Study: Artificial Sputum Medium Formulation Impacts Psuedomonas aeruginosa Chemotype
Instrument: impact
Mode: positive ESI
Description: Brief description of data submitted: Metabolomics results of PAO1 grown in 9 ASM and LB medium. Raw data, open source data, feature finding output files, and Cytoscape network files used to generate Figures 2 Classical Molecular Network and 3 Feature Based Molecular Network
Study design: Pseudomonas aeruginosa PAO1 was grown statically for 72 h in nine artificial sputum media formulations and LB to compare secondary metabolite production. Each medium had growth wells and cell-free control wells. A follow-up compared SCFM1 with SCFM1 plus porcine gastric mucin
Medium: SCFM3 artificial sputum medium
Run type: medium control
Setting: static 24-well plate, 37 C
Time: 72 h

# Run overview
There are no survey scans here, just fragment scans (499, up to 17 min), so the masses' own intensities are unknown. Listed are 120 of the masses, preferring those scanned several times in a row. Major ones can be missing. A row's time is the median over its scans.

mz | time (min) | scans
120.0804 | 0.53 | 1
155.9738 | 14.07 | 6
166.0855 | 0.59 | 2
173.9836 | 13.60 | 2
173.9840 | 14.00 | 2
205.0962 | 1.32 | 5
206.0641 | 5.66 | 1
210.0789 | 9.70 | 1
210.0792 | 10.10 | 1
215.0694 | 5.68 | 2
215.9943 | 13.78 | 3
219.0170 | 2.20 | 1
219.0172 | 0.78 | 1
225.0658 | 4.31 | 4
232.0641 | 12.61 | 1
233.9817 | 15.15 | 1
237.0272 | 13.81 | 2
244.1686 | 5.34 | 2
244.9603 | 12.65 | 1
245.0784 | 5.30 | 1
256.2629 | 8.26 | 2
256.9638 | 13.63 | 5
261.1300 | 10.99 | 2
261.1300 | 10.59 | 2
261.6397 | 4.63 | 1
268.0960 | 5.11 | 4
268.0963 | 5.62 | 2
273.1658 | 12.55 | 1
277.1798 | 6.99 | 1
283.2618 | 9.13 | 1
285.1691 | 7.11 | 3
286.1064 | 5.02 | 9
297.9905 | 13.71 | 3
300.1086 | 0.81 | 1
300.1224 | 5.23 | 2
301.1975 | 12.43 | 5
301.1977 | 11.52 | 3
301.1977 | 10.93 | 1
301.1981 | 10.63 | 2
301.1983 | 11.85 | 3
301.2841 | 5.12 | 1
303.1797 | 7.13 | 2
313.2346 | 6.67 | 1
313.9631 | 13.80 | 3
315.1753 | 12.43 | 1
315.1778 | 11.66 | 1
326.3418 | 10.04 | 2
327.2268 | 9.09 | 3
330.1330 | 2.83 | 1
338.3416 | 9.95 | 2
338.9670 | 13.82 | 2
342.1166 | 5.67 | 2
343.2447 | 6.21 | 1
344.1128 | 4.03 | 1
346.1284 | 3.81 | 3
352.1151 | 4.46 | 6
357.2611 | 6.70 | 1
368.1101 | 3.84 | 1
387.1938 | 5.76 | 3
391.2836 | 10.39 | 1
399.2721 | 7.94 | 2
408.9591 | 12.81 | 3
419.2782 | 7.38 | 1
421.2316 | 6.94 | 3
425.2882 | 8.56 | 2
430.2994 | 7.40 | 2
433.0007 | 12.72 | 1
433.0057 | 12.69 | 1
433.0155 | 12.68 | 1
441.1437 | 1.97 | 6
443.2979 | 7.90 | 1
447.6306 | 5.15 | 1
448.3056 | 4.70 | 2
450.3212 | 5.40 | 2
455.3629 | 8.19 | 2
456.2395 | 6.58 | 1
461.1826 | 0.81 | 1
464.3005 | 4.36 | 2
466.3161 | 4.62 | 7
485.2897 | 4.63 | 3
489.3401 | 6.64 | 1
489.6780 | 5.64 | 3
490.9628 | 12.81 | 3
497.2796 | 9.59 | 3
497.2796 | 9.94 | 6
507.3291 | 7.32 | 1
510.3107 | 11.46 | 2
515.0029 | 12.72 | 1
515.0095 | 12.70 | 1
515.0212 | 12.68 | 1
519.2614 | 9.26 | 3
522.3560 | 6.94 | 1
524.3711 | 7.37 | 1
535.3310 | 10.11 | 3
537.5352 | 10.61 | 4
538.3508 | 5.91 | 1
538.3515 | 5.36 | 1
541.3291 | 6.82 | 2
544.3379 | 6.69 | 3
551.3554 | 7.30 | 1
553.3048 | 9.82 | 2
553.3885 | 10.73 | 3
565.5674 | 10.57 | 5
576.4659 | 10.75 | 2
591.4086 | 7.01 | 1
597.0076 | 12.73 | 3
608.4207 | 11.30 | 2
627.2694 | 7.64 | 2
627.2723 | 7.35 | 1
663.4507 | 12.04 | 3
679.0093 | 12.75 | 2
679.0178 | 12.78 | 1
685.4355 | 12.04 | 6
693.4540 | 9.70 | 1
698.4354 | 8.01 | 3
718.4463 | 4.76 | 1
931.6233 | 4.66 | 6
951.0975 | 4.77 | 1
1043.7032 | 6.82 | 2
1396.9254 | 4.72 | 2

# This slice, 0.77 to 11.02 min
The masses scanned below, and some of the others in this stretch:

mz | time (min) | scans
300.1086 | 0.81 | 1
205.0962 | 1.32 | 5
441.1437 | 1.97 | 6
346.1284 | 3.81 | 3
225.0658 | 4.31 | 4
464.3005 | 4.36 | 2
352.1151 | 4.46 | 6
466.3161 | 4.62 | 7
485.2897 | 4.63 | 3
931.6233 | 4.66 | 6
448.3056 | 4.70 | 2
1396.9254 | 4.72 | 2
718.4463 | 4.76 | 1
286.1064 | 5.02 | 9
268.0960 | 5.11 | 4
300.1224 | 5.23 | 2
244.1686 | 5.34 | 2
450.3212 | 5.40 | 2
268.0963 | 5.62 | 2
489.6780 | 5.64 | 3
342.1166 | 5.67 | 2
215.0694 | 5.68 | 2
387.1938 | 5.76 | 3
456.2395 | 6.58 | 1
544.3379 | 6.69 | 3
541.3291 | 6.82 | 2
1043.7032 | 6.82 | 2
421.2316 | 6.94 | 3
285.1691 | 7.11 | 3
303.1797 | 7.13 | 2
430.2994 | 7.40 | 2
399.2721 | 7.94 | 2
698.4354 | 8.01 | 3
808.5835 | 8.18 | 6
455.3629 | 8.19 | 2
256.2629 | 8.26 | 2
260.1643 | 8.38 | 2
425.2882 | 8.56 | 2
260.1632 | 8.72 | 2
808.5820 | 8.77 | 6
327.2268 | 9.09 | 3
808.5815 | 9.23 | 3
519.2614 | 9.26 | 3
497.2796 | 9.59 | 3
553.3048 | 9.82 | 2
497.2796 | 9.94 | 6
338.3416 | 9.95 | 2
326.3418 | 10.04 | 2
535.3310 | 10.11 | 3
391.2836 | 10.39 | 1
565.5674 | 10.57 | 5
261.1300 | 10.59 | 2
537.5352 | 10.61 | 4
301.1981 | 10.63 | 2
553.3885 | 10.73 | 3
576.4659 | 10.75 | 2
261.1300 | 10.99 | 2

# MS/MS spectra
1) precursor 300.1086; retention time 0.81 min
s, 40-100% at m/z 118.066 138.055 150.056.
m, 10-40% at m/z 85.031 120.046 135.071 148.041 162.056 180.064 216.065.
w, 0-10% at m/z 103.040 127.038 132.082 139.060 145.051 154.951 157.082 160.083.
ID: [M+H]+ of C13H17NO7; probably N-(4-carboxyphenyl)hexopyranosylamine, O=C(O)c1ccc(NC2OC(CO)C(O)C(O)C2O)cc1 or a near isomer. (p = 0.78).
Chance of each structure for C13H17NO7 [M+H]+:
  N-(4-carboxyphenyl)hexopyranosylamine, O=C(O)c1ccc(NC2OC(CO)C(O)C(O)C2O)cc1 40%
  O=C(O)c1cccc(NC2OC(CO)C(O)C(O)C2O)c1 24%
  other 36%
Peak assignments:
  118.066 = C8H8N+ (loss of C5H10O7)
  120.046 = C7H6NO+ (loss of C6H12O6)
  127.038 = C6H7O3+ (loss of C7H11NO4)
  132.082 = C9H10N+ (loss of C4H8O7)
  138.055 = C7H8NO2+ (loss of C6H10O5)
  148.041 = C8H6NO2+ (loss of C5H12O5)
  150.056 = C8H8NO2+ (loss of C5H10O5)
  162.056 = C9H8NO2+ (loss of C4H10O5)
  180.064 = C9H10NO3+ (loss of C4H8O4)
  216.065 = C12H10NO3+

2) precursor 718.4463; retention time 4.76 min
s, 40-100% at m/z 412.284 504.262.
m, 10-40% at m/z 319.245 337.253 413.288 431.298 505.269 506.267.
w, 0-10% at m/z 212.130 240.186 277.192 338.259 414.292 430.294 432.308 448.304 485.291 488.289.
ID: Ranked ion formulas (unconfirmed): C47H60NO5+ 0.15. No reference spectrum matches.

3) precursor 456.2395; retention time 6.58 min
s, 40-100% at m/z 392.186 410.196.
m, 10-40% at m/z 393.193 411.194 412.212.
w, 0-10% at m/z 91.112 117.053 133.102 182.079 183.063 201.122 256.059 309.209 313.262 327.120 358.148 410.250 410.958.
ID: Mass differences fit C2H6O to 410.196. No formula scored well. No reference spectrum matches.

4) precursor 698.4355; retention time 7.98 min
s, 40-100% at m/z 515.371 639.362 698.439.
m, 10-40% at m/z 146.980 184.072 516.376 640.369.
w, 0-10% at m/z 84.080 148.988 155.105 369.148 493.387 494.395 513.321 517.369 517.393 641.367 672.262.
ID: Best ion formula, uncertain: C35H66NNaO9P+.
Peak assignments:
  84.080 = C5H10N+
  513.321 = C24H50O9P+ (loss of C11H16NNa)
  639.362 = C32H57NaO9P+ (loss of C3H9N)
  698.439 = precursor

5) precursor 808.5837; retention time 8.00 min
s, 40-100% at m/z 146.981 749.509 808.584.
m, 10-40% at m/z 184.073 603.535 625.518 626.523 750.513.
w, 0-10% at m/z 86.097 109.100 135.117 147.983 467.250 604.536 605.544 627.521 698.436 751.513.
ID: The ion is C44H84NNaO8P+. (p = 0.95). Likely class: Glycerophospholipids.
Peak assignments:
  86.097 = C5H12N+
  109.100 = C8H13+
  146.981 = C2H5NaO4P+
  467.250 = C23H41NaO6P+
  749.509 = C41H75NaO8P+ (loss of C3H9N)
  808.584 = precursor

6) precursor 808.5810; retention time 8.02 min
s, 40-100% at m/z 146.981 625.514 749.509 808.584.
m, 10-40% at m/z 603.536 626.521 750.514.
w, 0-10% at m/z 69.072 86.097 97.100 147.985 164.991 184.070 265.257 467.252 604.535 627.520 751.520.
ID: The ion is C44H84NNaO8P+. (p = 0.95).
Peak assignments:
  86.097 = C5H12N+
  146.981 = C2H5NaO4P+
  467.252 = C23H41NaO6P+
  749.509 = C41H75NaO8P+ (loss of C3H9N)
  808.584 = precursor

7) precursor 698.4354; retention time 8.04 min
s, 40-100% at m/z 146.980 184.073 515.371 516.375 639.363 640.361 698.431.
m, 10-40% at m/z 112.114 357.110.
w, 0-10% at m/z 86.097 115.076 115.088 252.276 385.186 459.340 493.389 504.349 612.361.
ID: Best ion formula, uncertain: C35H66NNaO9P+.
Peak assignments:
  86.097 = C5H12N+
  115.076 = C6H11O2+
  146.980 = C2H5NaO4P+
  459.340 = C27H48NaO4+
  639.363 = C32H57NaO9P+ (loss of C3H9N)
  640.361 = C31H56NNaO9P+ (loss of C4H10)
  698.431 = precursor

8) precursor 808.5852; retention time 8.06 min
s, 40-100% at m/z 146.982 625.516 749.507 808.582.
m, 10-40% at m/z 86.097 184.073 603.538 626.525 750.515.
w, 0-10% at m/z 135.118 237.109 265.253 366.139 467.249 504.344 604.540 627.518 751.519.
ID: The ion is C44H84NNaO8P+. (p = 0.95).
Peak assignments:
  86.097 = C5H12N+
  135.118 = C10H15+
  146.982 = C2H5NaO4P+
  265.253 = C18H33O+
  603.538 = C39H71O4+
  749.507 = C41H75NaO8P+ (loss of C3H9N)
  808.582 = precursor

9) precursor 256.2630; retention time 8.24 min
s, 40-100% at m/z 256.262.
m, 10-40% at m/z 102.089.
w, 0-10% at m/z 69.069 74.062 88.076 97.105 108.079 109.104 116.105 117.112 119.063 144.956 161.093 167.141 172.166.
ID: C16H34NO+; most likely C16H33NO as [M+H]+. No structure assigned.

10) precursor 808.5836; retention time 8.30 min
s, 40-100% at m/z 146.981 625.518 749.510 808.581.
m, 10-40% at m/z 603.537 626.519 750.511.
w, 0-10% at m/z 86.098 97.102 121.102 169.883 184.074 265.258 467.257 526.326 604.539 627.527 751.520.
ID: The ion is C44H84NNaO8P+. (p = 0.95). Likely class: Glycerophospholipids.
Peak assignments:
  86.098 = C5H12N+
  97.102 = C7H13+
  146.981 = C2H5NaO4P+
  467.257 = C23H41NaO6P+
  749.510 = C41H75NaO8P+ (loss of C3H9N)
  750.511 = C40H74NNaO8P+ (loss of C4H10)
  751.520 = C41H77NaO8P+ (loss of C3H7N)
  808.581 = precursor

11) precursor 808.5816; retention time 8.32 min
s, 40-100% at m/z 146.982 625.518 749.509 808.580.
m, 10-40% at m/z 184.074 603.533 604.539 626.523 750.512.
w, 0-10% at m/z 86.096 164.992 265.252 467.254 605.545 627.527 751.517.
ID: C44H84NNaO8P+; most likely C44H84NO8P as [M+Na]+. No structure assigned. (p = 0.70).
Peak assignments:
  86.096 = C5H12N+
  146.982 = C2H5NaO4P+
  749.509 = C41H75NaO8P+ (loss of C3H9N)
  808.580 = precursor

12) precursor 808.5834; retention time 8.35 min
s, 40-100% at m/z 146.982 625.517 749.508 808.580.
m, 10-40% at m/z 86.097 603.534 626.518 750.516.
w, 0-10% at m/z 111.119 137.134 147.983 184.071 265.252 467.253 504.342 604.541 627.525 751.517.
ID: The ion is C44H84NNaO8P+. (p = 0.95). Likely class: Glycerophospholipids.
Peak assignments:
  86.097 = C5H12N+
  146.982 = C2H5NaO4P+
  467.253 = C23H41NaO6P+
  749.508 = C41H75NaO8P+ (loss of C3H9N)
  808.580 = precursor

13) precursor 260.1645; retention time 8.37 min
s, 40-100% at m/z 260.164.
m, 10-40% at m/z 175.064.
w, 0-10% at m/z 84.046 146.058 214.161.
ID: [M+H]+ of C16H21NO2; best candidate, uncertain: 2-heptyl-3-hydroxy-4(1H)-Quinolone, CCCCCCCc1nc2ccccc2c(O)c1O. (p = 0.52).
Chance of each structure for C16H21NO2 [M+H]+:
  2-heptyl-3-hydroxy-4(1H)-Quinolone, CCCCCCCc1nc2ccccc2c(O)c1O 52%
  other 48%
Peak assignments:
  84.046 = C4H6NO+ (loss of C12H16O)
  214.161 = C15H20N+ (loss of CH2O2)
  260.164 = precursor

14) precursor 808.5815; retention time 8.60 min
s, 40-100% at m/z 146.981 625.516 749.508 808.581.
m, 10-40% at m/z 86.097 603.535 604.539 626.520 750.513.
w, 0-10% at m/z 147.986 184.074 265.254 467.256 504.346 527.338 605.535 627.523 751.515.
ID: C44H84NNaO8P+; most likely C44H84NO8P as [M+Na]+. No structure assigned. (p = 0.70).
Peak assignments:
  86.097 = C5H12N+
  146.981 = C2H5NaO4P+
  265.254 = C18H33O+
  749.508 = C41H75NaO8P+ (loss of C3H9N)
  808.581 = precursor

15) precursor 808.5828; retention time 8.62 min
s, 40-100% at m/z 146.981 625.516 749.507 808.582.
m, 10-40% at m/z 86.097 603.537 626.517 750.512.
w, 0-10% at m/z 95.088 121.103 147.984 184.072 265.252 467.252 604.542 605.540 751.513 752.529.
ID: C44H84NNaO8P+; most likely C44H84NO8P as [M+Na]+. No structure assigned. (p = 0.70). Likely class: Glycerophospholipids.
Peak assignments:
  86.097 = C5H12N+
  146.981 = C2H5NaO4P+
  467.252 = C23H41NaO6P+
  749.507 = C41H75NaO8P+ (loss of C3H9N)
  808.582 = precursor

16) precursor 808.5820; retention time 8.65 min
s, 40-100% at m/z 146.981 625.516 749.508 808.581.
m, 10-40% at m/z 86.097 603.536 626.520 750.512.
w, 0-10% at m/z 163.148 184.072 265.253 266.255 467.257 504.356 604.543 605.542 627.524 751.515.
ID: The ion is C44H84NNaO8P+. (p = 0.95). Likely class: Glycerophospholipids.
Peak assignments:
  86.097 = C5H12N+
  146.981 = C2H5NaO4P+
  265.253 = C18H33O+
  749.508 = C41H75NaO8P+ (loss of C3H9N)
  808.581 = precursor

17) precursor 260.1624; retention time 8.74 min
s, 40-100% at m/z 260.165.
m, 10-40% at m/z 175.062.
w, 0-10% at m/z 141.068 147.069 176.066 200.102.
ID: [M+H]+ of C16H21NO2, probably 2-heptyl-3-hydroxy-4(1H)-Quinolone, CCCCCCCc1nc2ccccc2c(O)c1O. (p = 0.75). Likely class: Quinolines and derivatives. A better scan would help confirm this.
Chance of each structure for C16H21NO2 [M+H]+:
  2-heptyl-3-hydroxy-4(1H)-Quinolone, CCCCCCCc1nc2ccccc2c(O)c1O 75%
  other 25%

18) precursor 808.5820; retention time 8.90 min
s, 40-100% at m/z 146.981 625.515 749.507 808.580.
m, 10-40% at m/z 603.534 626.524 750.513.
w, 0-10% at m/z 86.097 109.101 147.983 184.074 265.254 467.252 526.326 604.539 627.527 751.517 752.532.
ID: C44H84NNaO8P+; most likely C44H84NO8P as [M+Na]+. No structure assigned. (p = 0.70).
Peak assignments:
  86.097 = C5H12N+
  146.981 = C2H5NaO4P+
  749.507 = C41H75NaO8P+ (loss of C3H9N)
  808.580 = precursor

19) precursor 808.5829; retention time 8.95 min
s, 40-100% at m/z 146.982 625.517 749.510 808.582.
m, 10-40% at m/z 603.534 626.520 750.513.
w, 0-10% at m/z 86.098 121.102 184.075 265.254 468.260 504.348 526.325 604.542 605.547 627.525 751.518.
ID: C44H84NNaO8P+; most likely C44H84NO8P as [M+Na]+. No structure assigned. (p = 0.70). Likely class: Glycerophospholipids.
Peak assignments:
  146.982 = C2H5NaO4P+
  184.075 = C12H10NO+
  265.254 = C18H33O+
  626.520 = C35H74NNaO4P+ (loss of C9H10O4)
  749.510 = C41H75NaO8P+ (loss of C3H9N)
  808.582 = precursor

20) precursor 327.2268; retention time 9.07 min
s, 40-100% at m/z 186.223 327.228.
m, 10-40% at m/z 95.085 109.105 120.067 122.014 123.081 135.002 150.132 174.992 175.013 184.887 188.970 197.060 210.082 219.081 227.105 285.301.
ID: Ranked ion formulas (unconfirmed): C17H31N2O4+ 0.09. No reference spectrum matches.

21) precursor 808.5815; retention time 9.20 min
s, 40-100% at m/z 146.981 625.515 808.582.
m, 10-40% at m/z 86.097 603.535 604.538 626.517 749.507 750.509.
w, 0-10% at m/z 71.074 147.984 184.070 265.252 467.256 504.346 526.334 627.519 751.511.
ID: C44H84NNaO8P+; most likely C44H84NO8P as [M+Na]+. No structure assigned. (p = 0.71). Likely class: Glycerophospholipids.
Peak assignments:
  86.097 = C5H12N+
  146.981 = C2H5NaO4P+
  467.256 = C23H41NaO6P+
  749.507 = C41H75NaO8P+ (loss of C3H9N)
  808.582 = precursor

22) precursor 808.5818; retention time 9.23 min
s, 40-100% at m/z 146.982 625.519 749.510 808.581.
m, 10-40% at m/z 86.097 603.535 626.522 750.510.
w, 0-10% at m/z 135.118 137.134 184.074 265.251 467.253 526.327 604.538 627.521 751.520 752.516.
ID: C44H84NNaO8P+; most likely C44H84NO8P as [M+Na]+. No structure assigned. (p = 0.70). Likely class: Glycerophospholipids.
Peak assignments:
  86.097 = C5H12N+
  146.982 = C2H5NaO4P+
  467.253 = C23H41NaO6P+
  749.510 = C41H75NaO8P+ (loss of C3H9N)
  751.520 = C41H77NaO8P+ (loss of C3H7N)
  808.581 = precursor

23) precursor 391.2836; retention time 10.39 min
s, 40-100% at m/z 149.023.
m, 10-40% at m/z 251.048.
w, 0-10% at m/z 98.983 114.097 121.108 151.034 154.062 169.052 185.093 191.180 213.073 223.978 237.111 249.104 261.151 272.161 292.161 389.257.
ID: C24H39O4+; most likely C24H38O4 as [M+H]+. No structure assigned. (p = 0.81).
Chance of each structure for C24H38O4 [M+H]+:
  Dioctyl Phthalate, CCCCCCCCOC(=O)c1ccccc1C(=O)OCCCCCCCC 6%
  Di-n-2-propylpentylphthalate, CCCC(CCC)COC(=O)c1ccccc1C(=O)OCC(CCC)CCC 4%
  2-hexadecoxycarbonylbenzoic acid, CCCCCCCCCCCCCCCCOC(=O)c1ccccc1C(=O)O 3%
  other 87%
Peak assignments:
  149.023 = C8H5O3+

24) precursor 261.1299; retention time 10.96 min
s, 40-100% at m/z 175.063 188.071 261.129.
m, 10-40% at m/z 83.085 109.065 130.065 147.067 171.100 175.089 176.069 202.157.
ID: No formula scored well. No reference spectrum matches.

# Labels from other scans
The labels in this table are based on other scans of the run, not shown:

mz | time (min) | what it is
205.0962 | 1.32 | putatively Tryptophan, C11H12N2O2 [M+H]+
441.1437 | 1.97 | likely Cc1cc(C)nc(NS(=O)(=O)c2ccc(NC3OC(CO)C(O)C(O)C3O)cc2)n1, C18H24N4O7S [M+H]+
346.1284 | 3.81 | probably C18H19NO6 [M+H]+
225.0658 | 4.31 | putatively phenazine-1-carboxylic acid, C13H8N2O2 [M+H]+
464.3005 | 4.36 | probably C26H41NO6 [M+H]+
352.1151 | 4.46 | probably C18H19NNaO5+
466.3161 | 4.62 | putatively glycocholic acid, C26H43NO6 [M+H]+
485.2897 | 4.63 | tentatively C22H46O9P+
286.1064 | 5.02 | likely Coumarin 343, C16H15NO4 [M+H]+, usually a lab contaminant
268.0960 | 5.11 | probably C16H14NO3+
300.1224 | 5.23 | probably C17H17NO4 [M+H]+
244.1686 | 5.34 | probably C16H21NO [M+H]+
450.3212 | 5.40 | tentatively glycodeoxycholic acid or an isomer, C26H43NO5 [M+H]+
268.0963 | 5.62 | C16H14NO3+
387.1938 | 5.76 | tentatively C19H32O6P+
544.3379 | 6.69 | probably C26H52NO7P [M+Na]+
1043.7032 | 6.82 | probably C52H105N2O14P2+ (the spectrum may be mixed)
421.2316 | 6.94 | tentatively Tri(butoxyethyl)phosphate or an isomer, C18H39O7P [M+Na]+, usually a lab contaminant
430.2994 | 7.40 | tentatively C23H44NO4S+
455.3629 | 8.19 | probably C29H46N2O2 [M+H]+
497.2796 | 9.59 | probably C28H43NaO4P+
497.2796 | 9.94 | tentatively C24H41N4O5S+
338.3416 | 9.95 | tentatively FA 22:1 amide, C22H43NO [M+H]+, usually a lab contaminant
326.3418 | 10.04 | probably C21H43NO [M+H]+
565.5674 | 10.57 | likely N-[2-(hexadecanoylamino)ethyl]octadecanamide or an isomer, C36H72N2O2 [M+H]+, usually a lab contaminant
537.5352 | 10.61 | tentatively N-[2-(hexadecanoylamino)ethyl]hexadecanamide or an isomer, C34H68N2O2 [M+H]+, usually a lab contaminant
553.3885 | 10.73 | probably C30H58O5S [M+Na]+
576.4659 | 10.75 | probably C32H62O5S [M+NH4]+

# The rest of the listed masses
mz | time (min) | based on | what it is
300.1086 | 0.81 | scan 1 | likely N-(4-carboxyphenyl)hexopyranosylamine or an isomer, C13H17NO7 [M+H]+
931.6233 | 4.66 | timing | probably [2M+H]+ of the molecule that gives 466.3161 (putatively glycocholic acid)
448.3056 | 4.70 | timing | probably [M+H-H2O]+ of the molecule that gives 466.3161 (putatively glycocholic acid)
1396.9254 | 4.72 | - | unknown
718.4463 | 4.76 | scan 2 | unknown
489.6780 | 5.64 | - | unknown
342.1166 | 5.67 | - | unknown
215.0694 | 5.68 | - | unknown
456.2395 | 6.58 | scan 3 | unknown
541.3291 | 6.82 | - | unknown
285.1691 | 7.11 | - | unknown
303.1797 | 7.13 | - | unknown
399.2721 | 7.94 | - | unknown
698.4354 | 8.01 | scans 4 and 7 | tentatively C35H66NNaO9P+
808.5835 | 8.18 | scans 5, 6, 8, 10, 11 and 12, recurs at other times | probably C44H84NO8P [M+Na]+ (perhaps background, or a peak's tail)
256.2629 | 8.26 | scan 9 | probably C16H33NO [M+H]+
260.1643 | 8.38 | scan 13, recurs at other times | tentatively 2-heptyl-3-hydroxy-4(1H)-Quinolone, C16H21NO2 [M+H]+ (perhaps background, or a peak's tail)
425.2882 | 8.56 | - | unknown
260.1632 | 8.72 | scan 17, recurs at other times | likely 2-heptyl-3-hydroxy-4(1H)-Quinolone, C16H21NO2 [M+H]+ (perhaps background, or a peak's tail)
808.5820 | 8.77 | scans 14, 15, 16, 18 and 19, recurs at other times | probably C44H84NO8P [M+Na]+ (perhaps background, or a peak's tail)
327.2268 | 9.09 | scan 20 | unknown
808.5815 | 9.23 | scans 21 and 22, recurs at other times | probably C44H84NO8P [M+Na]+ (perhaps background, or a peak's tail)
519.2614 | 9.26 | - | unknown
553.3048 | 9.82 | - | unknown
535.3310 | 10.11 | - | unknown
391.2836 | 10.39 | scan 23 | probably C24H38O4 [M+H]+
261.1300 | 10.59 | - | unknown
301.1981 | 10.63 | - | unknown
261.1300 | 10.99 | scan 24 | unknown

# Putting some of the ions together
- At 4.62 min, 3 masses probably come from one molecule, putatively glycocholic acid (C26H43NO6): 466.3161 [M+H]+, 448.3056 [M+H-H2O]+ and 931.6233 [2M+H]+.